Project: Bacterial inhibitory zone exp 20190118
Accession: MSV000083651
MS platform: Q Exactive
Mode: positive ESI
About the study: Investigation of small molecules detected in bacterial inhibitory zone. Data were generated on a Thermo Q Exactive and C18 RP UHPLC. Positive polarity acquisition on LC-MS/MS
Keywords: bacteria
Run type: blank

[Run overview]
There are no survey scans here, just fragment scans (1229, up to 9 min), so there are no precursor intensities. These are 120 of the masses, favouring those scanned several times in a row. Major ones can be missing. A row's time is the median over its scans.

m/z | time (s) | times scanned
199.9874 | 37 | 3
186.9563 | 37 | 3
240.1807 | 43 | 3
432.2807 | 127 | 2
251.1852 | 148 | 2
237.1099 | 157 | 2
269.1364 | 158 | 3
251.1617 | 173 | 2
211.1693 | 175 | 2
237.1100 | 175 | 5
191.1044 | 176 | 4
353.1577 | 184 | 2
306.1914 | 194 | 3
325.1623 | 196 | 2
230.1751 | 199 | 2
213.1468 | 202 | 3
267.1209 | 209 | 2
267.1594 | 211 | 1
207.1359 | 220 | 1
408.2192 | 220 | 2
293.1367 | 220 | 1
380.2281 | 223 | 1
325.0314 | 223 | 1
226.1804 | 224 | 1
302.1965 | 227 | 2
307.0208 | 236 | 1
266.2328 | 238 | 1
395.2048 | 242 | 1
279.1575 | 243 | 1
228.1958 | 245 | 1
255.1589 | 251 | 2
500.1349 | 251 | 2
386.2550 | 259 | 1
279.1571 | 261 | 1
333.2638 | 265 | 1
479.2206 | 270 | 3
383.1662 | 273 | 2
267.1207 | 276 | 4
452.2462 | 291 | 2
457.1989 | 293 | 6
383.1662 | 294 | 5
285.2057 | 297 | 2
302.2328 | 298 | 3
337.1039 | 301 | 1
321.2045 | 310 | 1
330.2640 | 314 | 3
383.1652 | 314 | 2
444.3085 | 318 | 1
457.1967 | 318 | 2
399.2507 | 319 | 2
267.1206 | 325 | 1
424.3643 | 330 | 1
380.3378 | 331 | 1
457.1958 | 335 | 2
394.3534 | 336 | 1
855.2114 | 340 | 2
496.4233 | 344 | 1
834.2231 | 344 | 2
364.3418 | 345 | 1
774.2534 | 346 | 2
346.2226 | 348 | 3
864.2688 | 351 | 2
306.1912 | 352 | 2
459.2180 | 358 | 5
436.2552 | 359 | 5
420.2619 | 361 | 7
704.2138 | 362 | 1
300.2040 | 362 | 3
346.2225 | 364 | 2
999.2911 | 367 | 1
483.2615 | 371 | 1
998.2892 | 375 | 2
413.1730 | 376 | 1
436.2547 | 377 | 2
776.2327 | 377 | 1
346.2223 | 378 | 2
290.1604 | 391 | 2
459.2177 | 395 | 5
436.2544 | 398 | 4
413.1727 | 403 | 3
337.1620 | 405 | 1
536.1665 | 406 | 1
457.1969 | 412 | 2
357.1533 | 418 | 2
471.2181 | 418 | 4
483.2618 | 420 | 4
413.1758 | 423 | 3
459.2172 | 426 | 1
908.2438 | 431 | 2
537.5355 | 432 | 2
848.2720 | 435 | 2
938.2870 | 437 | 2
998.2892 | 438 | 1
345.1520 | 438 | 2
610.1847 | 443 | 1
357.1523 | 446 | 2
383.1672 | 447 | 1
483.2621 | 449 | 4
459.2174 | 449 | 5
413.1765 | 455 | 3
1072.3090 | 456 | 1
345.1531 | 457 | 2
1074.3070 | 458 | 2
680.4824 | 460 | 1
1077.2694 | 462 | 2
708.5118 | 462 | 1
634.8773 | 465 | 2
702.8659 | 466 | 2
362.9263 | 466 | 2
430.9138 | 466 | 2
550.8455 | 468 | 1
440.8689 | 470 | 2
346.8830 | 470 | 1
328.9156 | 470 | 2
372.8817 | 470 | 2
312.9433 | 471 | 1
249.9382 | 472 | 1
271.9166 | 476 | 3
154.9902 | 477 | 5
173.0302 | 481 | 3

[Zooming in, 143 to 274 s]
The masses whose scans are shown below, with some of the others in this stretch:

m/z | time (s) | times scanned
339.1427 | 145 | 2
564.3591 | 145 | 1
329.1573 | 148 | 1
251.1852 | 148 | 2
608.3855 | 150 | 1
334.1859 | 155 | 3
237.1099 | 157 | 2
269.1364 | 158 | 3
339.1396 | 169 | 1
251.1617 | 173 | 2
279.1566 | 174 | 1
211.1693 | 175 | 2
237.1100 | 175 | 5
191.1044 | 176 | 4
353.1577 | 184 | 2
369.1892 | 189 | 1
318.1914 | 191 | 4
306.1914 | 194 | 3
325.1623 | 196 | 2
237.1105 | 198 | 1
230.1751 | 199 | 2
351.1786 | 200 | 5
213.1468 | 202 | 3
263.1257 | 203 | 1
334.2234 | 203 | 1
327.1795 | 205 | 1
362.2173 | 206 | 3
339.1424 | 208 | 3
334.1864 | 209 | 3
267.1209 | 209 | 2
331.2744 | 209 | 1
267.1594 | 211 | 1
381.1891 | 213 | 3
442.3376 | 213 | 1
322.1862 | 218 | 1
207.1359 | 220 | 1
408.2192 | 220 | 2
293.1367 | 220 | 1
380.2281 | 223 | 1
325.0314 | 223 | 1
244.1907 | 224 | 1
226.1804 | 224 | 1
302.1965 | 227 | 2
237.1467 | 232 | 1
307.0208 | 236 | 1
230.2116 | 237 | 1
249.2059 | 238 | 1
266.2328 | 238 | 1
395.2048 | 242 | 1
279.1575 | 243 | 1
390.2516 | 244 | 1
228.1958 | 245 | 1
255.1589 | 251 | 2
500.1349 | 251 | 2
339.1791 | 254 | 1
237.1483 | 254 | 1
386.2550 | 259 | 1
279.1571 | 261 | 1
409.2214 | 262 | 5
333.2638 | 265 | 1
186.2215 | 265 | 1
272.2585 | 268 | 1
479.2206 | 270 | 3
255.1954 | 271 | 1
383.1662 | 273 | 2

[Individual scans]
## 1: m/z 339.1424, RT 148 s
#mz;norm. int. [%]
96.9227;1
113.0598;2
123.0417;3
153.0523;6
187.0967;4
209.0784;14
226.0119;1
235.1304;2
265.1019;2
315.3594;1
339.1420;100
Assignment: Likely formula C15H24O7 ([M+Na]+, ion C15H24NaO7+). (p = 0.94).
Peak assignments:
113.0598 C6H9O2+
153.0523 C6H10NaO3+
187.0967 C9H15O4+
209.0784 C9H14NaO4+
235.1304 C12H20NaO3+
339.1420 C15H24NaO7+ precursor

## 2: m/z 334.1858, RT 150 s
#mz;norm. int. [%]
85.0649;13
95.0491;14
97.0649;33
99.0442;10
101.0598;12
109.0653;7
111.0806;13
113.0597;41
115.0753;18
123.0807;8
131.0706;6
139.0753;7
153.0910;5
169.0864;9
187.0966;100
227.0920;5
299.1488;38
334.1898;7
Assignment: Likely formula C15H24O7 ([M+NH4]+, ion C15H28NO7+). (p = 0.99).
Peak assignments:
85.0649 C5H9O+
95.0491 C6H7O+
97.0649 C6H9O+
99.0442 C5H7O2+
101.0598 C5H9O2+
109.0653 C7H9O+
111.0806 C7H11O+
113.0597 C6H9O2+
115.0753 C6H11O2+
131.0706 C6H11O3+
139.0753 C8H11O2+
153.0910 C9H13O2+
169.0864 C9H13O3+
187.0966 C9H15O4+
299.1488 C15H23O6+ (loss of H2O + NH3)
334.1898 C15H28NO7+ precursor

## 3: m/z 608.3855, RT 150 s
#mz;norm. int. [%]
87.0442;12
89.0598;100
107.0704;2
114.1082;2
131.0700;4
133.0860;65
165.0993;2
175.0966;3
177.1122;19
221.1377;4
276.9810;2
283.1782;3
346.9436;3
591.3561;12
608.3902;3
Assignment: [M+NH4]+ of C26H54O14. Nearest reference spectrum HO-PEG13-OH, OCCOCCOCCOCCOCCOCCOCCOCCOCCOCCOCCOCCOCCO; the fit is partial, so an isomer is as likely.
Peak assignments:
87.0442 C4H7O2+
89.0598 C4H9O2+
133.0860 C6H13O3+
177.1122 C8H17O4+
221.1377 C10H21O5+
608.3902 C26H58NO14+ precursor

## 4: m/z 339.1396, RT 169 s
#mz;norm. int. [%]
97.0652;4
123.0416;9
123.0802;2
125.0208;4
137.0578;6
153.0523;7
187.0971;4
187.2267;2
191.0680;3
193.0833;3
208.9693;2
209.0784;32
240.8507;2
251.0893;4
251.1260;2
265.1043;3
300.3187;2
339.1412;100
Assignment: Likely formula C15H24O7 ([M+Na]+, ion C15H24NaO7+). (p = 0.93).
Peak assignments:
97.0652 C6H9O+
125.0208 C4H6NaO3+
153.0523 C6H10NaO3+
187.0971 C9H15O4+
191.0680 C9H12NaO3+
193.0833 C9H14NaO3+
209.0784 C9H14NaO4+
251.0893 C11H16NaO5+ (loss of C4H8O2)
251.1260 C12H20NaO4+ (loss of C3H4O3)
265.1043 C12H18NaO5+ (loss of C3H6O2)
339.1412 C15H24NaO7+ precursor

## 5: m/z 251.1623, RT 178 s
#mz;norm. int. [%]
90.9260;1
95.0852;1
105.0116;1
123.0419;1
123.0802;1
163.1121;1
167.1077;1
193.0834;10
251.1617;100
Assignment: The ion is C13H24NaO3+. (p = 0.90).
Peak assignments:
95.0852 C7H11+
163.1121 C11H15O+
167.1077 C10H15O2+
193.0834 C9H14NaO3+ (loss of C4H10)
251.1617 C13H24NaO3+ precursor

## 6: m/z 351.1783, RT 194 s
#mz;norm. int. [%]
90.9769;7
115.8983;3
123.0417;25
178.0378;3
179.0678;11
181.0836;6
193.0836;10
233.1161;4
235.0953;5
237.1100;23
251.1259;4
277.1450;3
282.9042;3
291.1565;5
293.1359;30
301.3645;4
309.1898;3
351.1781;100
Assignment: Likely formula C17H28O6 ([M+Na]+, ion C17H28NaO6+). (p = 0.90).
Structure candidates for C17H28O6 [M+Na]+, most likely first:
CC(=O)OC1C2OC(C)(C)OC2CCC12OC(C)(C)OC2(C)C, p=9%
CC(C)C=CC1(O)C(C2COC(C)(C)O2)OC2OC(C)(C)OC21, p=5%
not listed, p=86%
Peak assignments:
181.0836 C8H14NaO3+
193.0836 C9H14NaO3+
235.0953 C11H16NaO4+
237.1100 C11H18NaO4+
251.1259 C12H20NaO4+
277.1450 C16H21O4+
291.1565 C15H24NaO4+ (loss of C2H4O2)
293.1359 C14H22NaO5+ (loss of C3H6O)
351.1781 C17H28NaO6+ precursor

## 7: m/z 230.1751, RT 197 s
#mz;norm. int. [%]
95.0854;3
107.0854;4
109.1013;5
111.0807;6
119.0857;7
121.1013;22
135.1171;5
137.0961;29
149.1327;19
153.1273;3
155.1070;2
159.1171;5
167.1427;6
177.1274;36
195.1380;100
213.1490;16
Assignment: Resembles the [M+NH4]+ spectrum of 2-((1S)-1-Hydroxypentyl)-4-methoxy-2,3-dihydropyran-6-one (CCCCC(O)C1CC(OC)=CC(=O)O1, m/z 232.1543); the precursor differs by +CH2 -O. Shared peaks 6, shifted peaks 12. Formula C12H20O3, [M+NH4]+. The scaffold is a hypothesis.
Peak assignments:
95.0854 C7H11+
107.0854 C8H11+
109.1013 C8H13+
111.0807 C7H11O+
119.0857 C9H11+
121.1013 C9H13+
135.1171 C10H15+
137.0961 C9H13O+
149.1327 C11H17+
153.1273 C10H17O+ (loss of C2H7NO2)
155.1070 C9H15O2+ (loss of C3H9NO)
167.1427 C11H19O+ (loss of CH5NO2)
177.1274 C12H17O+ (loss of 2 H2O + NH3)
195.1380 C12H19O2+ (loss of H2O + NH3)
213.1490 C12H21O3+ (loss of NH3)

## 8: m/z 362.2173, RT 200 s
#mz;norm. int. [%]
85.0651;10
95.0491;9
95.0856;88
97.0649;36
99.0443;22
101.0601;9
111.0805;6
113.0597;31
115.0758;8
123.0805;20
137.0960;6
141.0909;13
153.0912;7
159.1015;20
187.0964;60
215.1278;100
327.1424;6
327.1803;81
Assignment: Likely formula C17H28O7 ([M+NH4]+, ion C17H32NO7+). (p = 0.98). Class: Glycerolipids.
Peak assignments:
85.0651 C5H9O+
95.0491 C6H7O+
95.0856 C7H11+
97.0649 C6H9O+
99.0443 C5H7O2+
101.0601 C5H9O2+
111.0805 C7H11O+
113.0597 C6H9O2+
115.0758 C6H11O2+
137.0960 C9H13O+
141.0909 C8H13O2+
153.0912 C9H13O2+
159.1015 C8H15O3+
187.0964 C9H15O4+
215.1278 C11H19O4+
327.1803 C17H27O6+ (loss of H2O + NH3)

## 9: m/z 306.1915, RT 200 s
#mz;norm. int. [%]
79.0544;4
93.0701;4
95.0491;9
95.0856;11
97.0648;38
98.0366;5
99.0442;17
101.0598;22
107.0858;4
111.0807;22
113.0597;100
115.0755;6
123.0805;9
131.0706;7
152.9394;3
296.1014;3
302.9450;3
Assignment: Likely formula C14H24O6 ([M+NH4]+, ion C14H28NO6+). (p = 0.95).
Peak assignments:
95.0491 C6H7O+
95.0856 C7H11+
97.0648 C6H9O+
99.0442 C5H7O2+
101.0598 C5H9O2+
111.0807 C7H11O+
113.0597 C6H9O2+
115.0755 C6H11O2+
131.0706 C6H11O3+

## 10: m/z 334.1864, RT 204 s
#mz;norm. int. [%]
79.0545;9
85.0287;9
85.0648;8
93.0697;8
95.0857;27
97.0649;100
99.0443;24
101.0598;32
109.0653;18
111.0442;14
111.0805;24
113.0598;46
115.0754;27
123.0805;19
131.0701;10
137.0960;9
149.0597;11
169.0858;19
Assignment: Likely formula C15H24O7 ([M+NH4]+, ion C15H28NO7+). (p = 0.93).
Peak assignments:
79.0545 C6H7+
85.0287 C4H5O2+
85.0648 C5H9O+
93.0697 C7H9+
95.0857 C7H11+
97.0649 C6H9O+
99.0443 C5H7O2+
101.0598 C5H9O2+
109.0653 C7H9O+
111.0442 C6H7O2+
111.0805 C7H11O+
113.0598 C6H9O2+
115.0754 C6H11O2+
131.0701 C6H11O3+
137.0960 C9H13O+
149.0597 C9H9O2+
169.0858 C9H13O3+

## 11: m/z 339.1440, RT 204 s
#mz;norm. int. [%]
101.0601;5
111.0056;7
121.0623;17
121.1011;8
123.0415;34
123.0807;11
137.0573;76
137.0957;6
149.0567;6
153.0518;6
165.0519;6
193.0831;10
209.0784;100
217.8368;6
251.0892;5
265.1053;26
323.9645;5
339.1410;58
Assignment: Likely formula C15H24O7 ([M+Na]+, ion C15H24NaO7+). (p = 0.91).
Peak assignments:
101.0601 C5H9O2+
111.0056 C3H4NaO3+
121.0623 C6H10NaO+
121.1011 C9H13+
137.0957 C9H13O+
149.0567 C7H10NaO2+
153.0518 C6H10NaO3+
165.0519 C7H10NaO3+
193.0831 C9H14NaO3+
209.0784 C9H14NaO4+
251.0892 C11H16NaO5+ (loss of C4H8O2)
265.1053 C12H18NaO5+ (loss of C3H6O2)
339.1410 C15H24NaO7+ precursor

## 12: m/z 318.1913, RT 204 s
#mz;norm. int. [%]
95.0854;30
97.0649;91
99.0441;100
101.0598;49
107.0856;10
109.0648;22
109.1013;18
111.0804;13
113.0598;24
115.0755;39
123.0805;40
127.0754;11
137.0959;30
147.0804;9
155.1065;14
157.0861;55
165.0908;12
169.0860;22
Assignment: The ion is C15H28NO6+. (p = 0.98).
Peak assignments:
95.0854 C7H11+
97.0649 C6H9O+
99.0441 C5H7O2+
101.0598 C5H9O2+
107.0856 C8H11+
109.0648 C7H9O+
109.1013 C8H13+
111.0804 C7H11O+
113.0598 C6H9O2+
115.0755 C6H11O2+
127.0754 C7H11O2+
137.0959 C9H13O+
147.0804 C10H11O+
155.1065 C9H15O2+
157.0861 C8H13O3+
165.0908 C10H13O2+
169.0860 C9H13O3+

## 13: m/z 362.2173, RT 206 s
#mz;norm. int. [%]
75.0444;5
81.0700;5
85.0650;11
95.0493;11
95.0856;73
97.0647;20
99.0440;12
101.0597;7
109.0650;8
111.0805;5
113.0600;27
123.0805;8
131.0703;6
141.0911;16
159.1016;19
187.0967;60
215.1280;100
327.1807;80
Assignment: Likely formula C17H28O7 ([M+NH4]+, ion C17H32NO7+). (p = 0.98). Class: Glycerolipids.
Peak assignments:
75.0444 C3H7O2+
81.0700 C6H9+
85.0650 C5H9O+
95.0493 C6H7O+
95.0856 C7H11+
97.0647 C6H9O+
99.0440 C5H7O2+
101.0597 C5H9O2+
109.0650 C7H9O+
111.0805 C7H11O+
113.0600 C6H9O2+
131.0703 C6H11O3+
141.0911 C8H13O2+
159.1016 C8H15O3+
187.0967 C9H15O4+
215.1280 C11H19O4+
327.1807 C17H27O6+ (loss of H2O + NH3)

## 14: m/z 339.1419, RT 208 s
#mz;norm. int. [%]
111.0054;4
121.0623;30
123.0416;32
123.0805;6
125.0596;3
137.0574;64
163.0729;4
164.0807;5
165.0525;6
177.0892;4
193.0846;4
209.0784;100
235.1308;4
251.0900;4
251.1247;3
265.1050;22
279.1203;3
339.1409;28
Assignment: Likely formula C15H24O7 ([M+Na]+, ion C15H24NaO7+). (p = 0.93).
Peak assignments:
111.0054 C3H4NaO3+
121.0623 C6H10NaO+
163.0729 C8H12NaO2+
165.0525 C7H10NaO3+
209.0784 C9H14NaO4+
265.1050 C12H18NaO5+ (loss of C3H6O2)
339.1409 C15H24NaO7+ precursor

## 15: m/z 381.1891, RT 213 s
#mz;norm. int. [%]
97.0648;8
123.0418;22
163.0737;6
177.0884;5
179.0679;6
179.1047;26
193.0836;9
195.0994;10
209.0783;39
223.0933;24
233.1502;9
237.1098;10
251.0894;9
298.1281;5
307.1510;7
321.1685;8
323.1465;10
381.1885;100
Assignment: Likely formula C18H30O7 ([M+Na]+, ion C18H30NaO7+). (p = 0.93).
Peak assignments:
97.0648 C6H9O+
163.0737 C8H12NaO2+
177.0884 C9H14NaO2+
179.1047 C9H16NaO2+
193.0836 C9H14NaO3+
195.0994 C9H16NaO3+
209.0783 C9H14NaO4+
223.0933 C10H16NaO4+
233.1502 C13H22NaO2+
237.1098 C11H18NaO4+
251.0894 C11H16NaO5+
307.1510 C15H24NaO5+ (loss of C3H6O2)
321.1685 C16H26NaO5+ (loss of C2H4O2)
323.1465 C15H24NaO6+ (loss of C3H6O)
381.1885 C18H30NaO7+ precursor

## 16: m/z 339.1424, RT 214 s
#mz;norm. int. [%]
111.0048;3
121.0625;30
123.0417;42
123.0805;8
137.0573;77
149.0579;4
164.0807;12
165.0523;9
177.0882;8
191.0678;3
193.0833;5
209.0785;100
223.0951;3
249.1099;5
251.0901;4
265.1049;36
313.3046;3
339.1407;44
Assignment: Likely formula C15H24O7 ([M+Na]+, ion C15H24NaO7+). (p = 0.93).
Peak assignments:
121.0625 C6H10NaO+
149.0579 C7H10NaO2+
165.0523 C7H10NaO3+
177.0882 C9H14NaO2+
193.0833 C9H14NaO3+
209.0785 C9H14NaO4+
249.1099 C12H18NaO4+ (loss of C3H6O3)
265.1049 C12H18NaO5+ (loss of C3H6O2)
339.1407 C15H24NaO7+ precursor

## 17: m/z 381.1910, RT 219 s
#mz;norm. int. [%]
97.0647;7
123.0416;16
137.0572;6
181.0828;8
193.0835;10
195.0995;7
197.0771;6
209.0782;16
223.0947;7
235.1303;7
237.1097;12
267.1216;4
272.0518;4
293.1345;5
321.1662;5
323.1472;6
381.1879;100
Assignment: Likely formula C18H30O7 ([M+Na]+, ion C18H30NaO7+). (p = 0.94).
Peak assignments:
97.0647 C6H9O+
181.0828 C8H14NaO3+
193.0835 C9H14NaO3+
195.0995 C9H16NaO3+
209.0782 C9H14NaO4+
223.0947 C10H16NaO4+
235.1303 C12H20NaO3+
237.1097 C11H18NaO4+
293.1345 C14H22NaO5+ (loss of C4H8O2)
321.1662 C16H26NaO5+ (loss of C2H4O2)
381.1879 C18H30NaO7+ precursor

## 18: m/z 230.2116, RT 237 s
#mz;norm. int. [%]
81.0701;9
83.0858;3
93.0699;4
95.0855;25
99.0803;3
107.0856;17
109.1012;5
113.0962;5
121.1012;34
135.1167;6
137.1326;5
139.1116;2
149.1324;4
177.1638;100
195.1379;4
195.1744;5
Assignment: Likely formula C13H24O2 ([M+NH4]+, ion C13H28NO2+). (p = 0.88).
Peak assignments:
81.0701 C6H9+
93.0699 C7H9+
95.0855 C7H11+
107.0856 C8H11+
109.1012 C8H13+
113.0962 C7H13O+
121.1012 C9H13+
135.1167 C10H15+
137.1326 C10H17+
177.1638 C13H21+ (loss of 2 H2O + NH3)
195.1744 C13H23O+ (loss of H2O + NH3)

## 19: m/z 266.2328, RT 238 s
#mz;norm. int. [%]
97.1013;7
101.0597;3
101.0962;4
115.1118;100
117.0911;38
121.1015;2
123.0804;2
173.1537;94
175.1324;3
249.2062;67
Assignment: Likely Tri(propylene glycol) butyl ether, CCCCOCC(C)OCC(C)OCC(C)O (C13H28O4, [M+NH4]+). (p = 0.71).
Structure candidates for C13H28O4 [M+NH4]+, most likely first:
Tri(propylene glycol) butyl ether, CCCCOCC(C)OCC(C)OCC(C)O, p=71%
3-[3-(3-butoxypropoxy)propoxy]propan-1-ol, CCCCOCCCOCCCOCCCO, p=8%
not listed, p=21%
Peak assignments:
97.1013 C7H13+
115.1118 C7H15O+ (piece *C(C)COCCCC)
117.0911 C6H13O2+ (piece *CC(C)OCC(C)O)
173.1537 C10H21O2+ (piece *C(C)COC(C)COCCCC)
249.2062 C13H29O4+ (loss of NH3)

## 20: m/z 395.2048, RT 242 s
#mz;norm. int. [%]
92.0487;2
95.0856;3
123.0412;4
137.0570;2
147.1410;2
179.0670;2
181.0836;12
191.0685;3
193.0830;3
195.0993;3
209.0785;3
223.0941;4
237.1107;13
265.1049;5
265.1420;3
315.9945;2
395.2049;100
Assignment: Small ions: 95.0856 C7H11+, 92.0487 C6H6N+. Ranked ion formulas (unconfirmed): C19H32NaO7+ 0.13.

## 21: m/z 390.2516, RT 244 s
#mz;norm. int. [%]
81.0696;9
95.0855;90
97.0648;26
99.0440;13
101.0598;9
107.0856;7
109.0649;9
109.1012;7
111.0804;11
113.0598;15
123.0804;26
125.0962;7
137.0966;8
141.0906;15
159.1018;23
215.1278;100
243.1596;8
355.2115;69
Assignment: Small ions: 159.1018 C8H15O3+, 137.0966 C9H13O+, 125.0962 C8H13O+, 113.0598 C6H9O2+, 109.1012 C8H13+, 107.0856 C8H11+, 95.0855 C7H11+, 81.0696 C6H9+.

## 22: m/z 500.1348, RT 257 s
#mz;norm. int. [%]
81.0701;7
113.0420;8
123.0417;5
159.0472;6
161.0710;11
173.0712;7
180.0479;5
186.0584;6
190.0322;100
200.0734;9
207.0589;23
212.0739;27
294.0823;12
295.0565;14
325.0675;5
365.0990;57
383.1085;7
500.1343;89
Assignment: Likely formula C21H29N3O5S3 ([M+H]+, ion C21H30N3O5S3+). (p = 0.75).
Peak assignments:
81.0701 C6H9+
113.0420 C6H9S+
159.0472 C7H11O2S+
161.0710 C9H9N2O+
173.0712 C10H9N2O+
180.0479 C9H10NOS+
186.0584 C8H12NO2S+
190.0322 C10H8NOS+
200.0734 C9H14NO2S+
207.0589 C10H11N2OS+
212.0739 C10H14NO2S+
294.0823 C11H20NO4S2+
295.0565 C13H15N2O2S2+
325.0675 C14H17N2O3S2+
365.0990 C17H21N2O3S2+
383.1085 C17H23N2O4S2+
500.1343 C21H30N3O5S3+ precursor

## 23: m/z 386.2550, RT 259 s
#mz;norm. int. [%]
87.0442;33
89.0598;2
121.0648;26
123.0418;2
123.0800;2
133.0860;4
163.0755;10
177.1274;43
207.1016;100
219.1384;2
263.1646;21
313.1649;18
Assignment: Likely Cc1cc(CCC(=O)OCCOCCOCCO)cc(C(C)(C)C)c1O (C20H32O6, [M+NH4]+). (p = 0.80).
Structure candidates for C20H32O6 [M+NH4]+, most likely first:
Cc1cc(CCC(=O)OCCOCCOCCO)cc(C(C)(C)C)c1O, p=80%
not listed, p=20%
Peak assignments:
87.0442 C4H7O2+
121.0648 C8H9O+
133.0860 C6H13O3+ (piece *CCOCCOCCO)
163.0755 C10H11O2+
177.1274 C12H17O+ (piece *Cc1cc(C)c(O)c(C(C)(C)C)c1)
207.1016 C12H15O3+
313.1649 C16H25O6+ (piece *c1cc(CCC(=O)OCCOCCOCCO)cc(C)c1O)

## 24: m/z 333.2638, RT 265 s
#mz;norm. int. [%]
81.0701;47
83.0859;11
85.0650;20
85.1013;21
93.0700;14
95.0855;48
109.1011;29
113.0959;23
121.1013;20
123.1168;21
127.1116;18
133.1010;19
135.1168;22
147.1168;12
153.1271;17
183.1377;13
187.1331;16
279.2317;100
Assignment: Likely formula C18H36O5 ([M+H]+, ion C18H37O5+). (p = 0.99).
Structure candidates for C18H36O5 [M+H]+, most likely first:
9,11,12-trihydroxyoctadecanoic acid, CCCCCCC(O)C(O)CC(O)CCCCCCCC(=O)O, p=9%
10,11,12-trihydroxyoctadecanoic acid, CCCCCCC(O)C(O)C(O)CCCCCCCCC(=O)O, p=6%
9,10,12-trihydroxyoctadecanoic acid, CCCCCCC(O)CC(O)C(O)CCCCCCCC(=O)O, p=5%
not listed, p=80%
Peak assignments:
81.0701 C6H9+
83.0859 C6H11+
85.0650 C5H9O+
85.1013 C6H13+
93.0700 C7H9+
95.0855 C7H11+
109.1011 C8H13+
113.0959 C7H13O+
121.1013 C9H13+
123.1168 C9H15+
127.1116 C8H15O+
133.1010 C10H13+
135.1168 C10H15+
147.1168 C11H15+
153.1271 C10H17O+
183.1377 C11H19O2+
187.1331 C10H19O3+
279.2317 C18H31O2+ (loss of 3 H2O)

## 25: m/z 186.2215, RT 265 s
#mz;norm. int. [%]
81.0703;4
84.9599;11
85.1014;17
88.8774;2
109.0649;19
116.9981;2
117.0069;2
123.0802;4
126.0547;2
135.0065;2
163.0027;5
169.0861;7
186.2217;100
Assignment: Tentative composition C12H28N+. This spectrum alone may not be enough to confirm it.

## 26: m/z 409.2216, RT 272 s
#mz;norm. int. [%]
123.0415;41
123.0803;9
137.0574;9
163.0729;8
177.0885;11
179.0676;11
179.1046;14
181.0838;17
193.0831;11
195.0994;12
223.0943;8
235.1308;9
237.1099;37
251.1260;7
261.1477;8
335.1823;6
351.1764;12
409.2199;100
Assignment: Tentative composition C20H34NaO7+. This scan alone may not settle the call. (p = 0.80).
Peak assignments:
163.0729 C8H12NaO2+
177.0885 C9H14NaO2+
179.1046 C9H16NaO2+
181.0838 C8H14NaO3+
193.0831 C9H14NaO3+
195.0994 C9H16NaO3+
223.0943 C10H16NaO4+
235.1308 C12H20NaO3+
237.1099 C11H18NaO4+
251.1260 C12H20NaO4+
335.1823 C17H28NaO5+ (loss of C3H6O2)
351.1764 C17H28NaO6+ (loss of C3H6O)
409.2199 C20H34NaO7+ precursor

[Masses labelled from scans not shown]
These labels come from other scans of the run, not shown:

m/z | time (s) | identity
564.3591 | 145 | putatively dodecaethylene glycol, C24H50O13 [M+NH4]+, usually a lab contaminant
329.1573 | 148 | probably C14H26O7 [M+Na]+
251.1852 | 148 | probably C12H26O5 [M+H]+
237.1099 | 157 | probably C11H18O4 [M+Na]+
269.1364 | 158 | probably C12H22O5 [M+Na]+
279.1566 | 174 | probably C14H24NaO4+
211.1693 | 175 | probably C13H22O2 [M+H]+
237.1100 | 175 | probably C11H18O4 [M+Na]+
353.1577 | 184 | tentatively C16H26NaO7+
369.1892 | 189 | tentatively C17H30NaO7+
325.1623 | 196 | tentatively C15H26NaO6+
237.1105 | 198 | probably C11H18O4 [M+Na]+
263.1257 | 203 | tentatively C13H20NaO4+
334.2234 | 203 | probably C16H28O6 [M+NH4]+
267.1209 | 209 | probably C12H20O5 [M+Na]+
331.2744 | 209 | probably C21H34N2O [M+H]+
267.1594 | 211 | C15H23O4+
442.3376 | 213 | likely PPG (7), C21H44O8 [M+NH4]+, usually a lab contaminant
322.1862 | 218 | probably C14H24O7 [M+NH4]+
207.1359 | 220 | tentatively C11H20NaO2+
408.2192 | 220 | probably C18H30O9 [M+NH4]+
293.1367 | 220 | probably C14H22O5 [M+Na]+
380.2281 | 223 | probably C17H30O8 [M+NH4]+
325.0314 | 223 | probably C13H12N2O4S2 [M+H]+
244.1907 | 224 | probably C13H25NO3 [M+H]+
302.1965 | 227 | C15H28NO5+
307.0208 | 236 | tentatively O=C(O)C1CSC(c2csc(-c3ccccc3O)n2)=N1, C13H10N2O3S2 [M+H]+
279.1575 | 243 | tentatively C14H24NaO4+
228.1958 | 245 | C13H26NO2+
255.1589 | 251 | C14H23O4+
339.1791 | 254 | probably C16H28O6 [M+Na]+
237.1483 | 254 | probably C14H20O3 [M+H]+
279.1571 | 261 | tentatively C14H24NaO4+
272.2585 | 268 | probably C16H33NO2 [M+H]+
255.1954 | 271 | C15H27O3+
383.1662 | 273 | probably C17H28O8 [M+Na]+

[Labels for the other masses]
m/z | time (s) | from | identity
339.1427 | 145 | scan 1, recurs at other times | probably C15H24O7 [M+Na]+ (perhaps background, or a peak's tail)
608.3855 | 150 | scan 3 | tentatively HO-PEG13-OH or an isomer, C26H54O14 [M+NH4]+, usually a lab contaminant
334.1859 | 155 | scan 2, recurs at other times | probably C15H24O7 [M+NH4]+ (perhaps background, or a peak's tail)
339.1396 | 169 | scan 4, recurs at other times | probably C15H24O7 [M+Na]+ (perhaps background, or a peak's tail)
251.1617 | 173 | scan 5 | C13H24NaO3+
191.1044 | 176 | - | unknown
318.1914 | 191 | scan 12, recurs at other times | C15H28NO6+ (perhaps background, or a peak's tail)
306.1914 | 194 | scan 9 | probably C14H24O6 [M+NH4]+
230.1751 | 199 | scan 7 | probably C12H20O3 [M+NH4]+
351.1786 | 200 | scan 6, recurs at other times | probably C17H28O6 [M+Na]+ (perhaps background, or a peak's tail)
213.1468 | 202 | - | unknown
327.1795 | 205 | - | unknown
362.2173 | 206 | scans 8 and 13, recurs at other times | probably C17H28O7 [M+NH4]+ (perhaps background, or a peak's tail)
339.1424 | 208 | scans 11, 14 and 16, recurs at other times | probably C15H24O7 [M+Na]+ (perhaps background, or a peak's tail)
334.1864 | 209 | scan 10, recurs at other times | probably C15H24O7 [M+NH4]+ (perhaps background, or a peak's tail)
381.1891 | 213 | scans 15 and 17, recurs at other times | probably C18H30O7 [M+Na]+ (perhaps background, or a peak's tail)
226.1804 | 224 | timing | probably [M+H-H2O]+ of the molecule that gives 244.1907 (C13H25NO3)
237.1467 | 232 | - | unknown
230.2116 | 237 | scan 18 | probably C13H24O2 [M+NH4]+
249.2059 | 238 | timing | probably [M+H]+ of the molecule that gives 266.2328 (likely Tri(propylene glycol) butyl ether), usually a lab contaminant
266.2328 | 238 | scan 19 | likely Tri(propylene glycol) butyl ether, C13H28O4 [M+NH4]+, usually a lab contaminant
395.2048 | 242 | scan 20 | unknown
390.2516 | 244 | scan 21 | unknown
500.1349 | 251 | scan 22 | probably C21H29N3O5S3 [M+H]+
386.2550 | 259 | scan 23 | likely Cc1cc(CCC(=O)OCCOCCOCCO)cc(C(C)(C)C)c1O, C20H32O6 [M+NH4]+, usually a lab contaminant
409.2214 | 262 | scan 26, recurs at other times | tentatively C20H34NaO7+ (perhaps background, or a peak's tail)
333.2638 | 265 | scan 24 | probably C18H36O5 [M+H]+
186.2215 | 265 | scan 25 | tentatively C12H28N+
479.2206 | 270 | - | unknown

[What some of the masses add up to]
- At 224 s, 2 masses probably come from one molecule, C13H25NO3: 244.1907 [M+H]+ and 226.1804 [M+H-H2O]+.
- At 238 s, 2 masses probably come from one molecule, likely Tri(propylene glycol) butyl ether (C13H28O4), usually a lab contaminant: 266.2328 [M+NH4]+ and 249.2059 [M+H]+.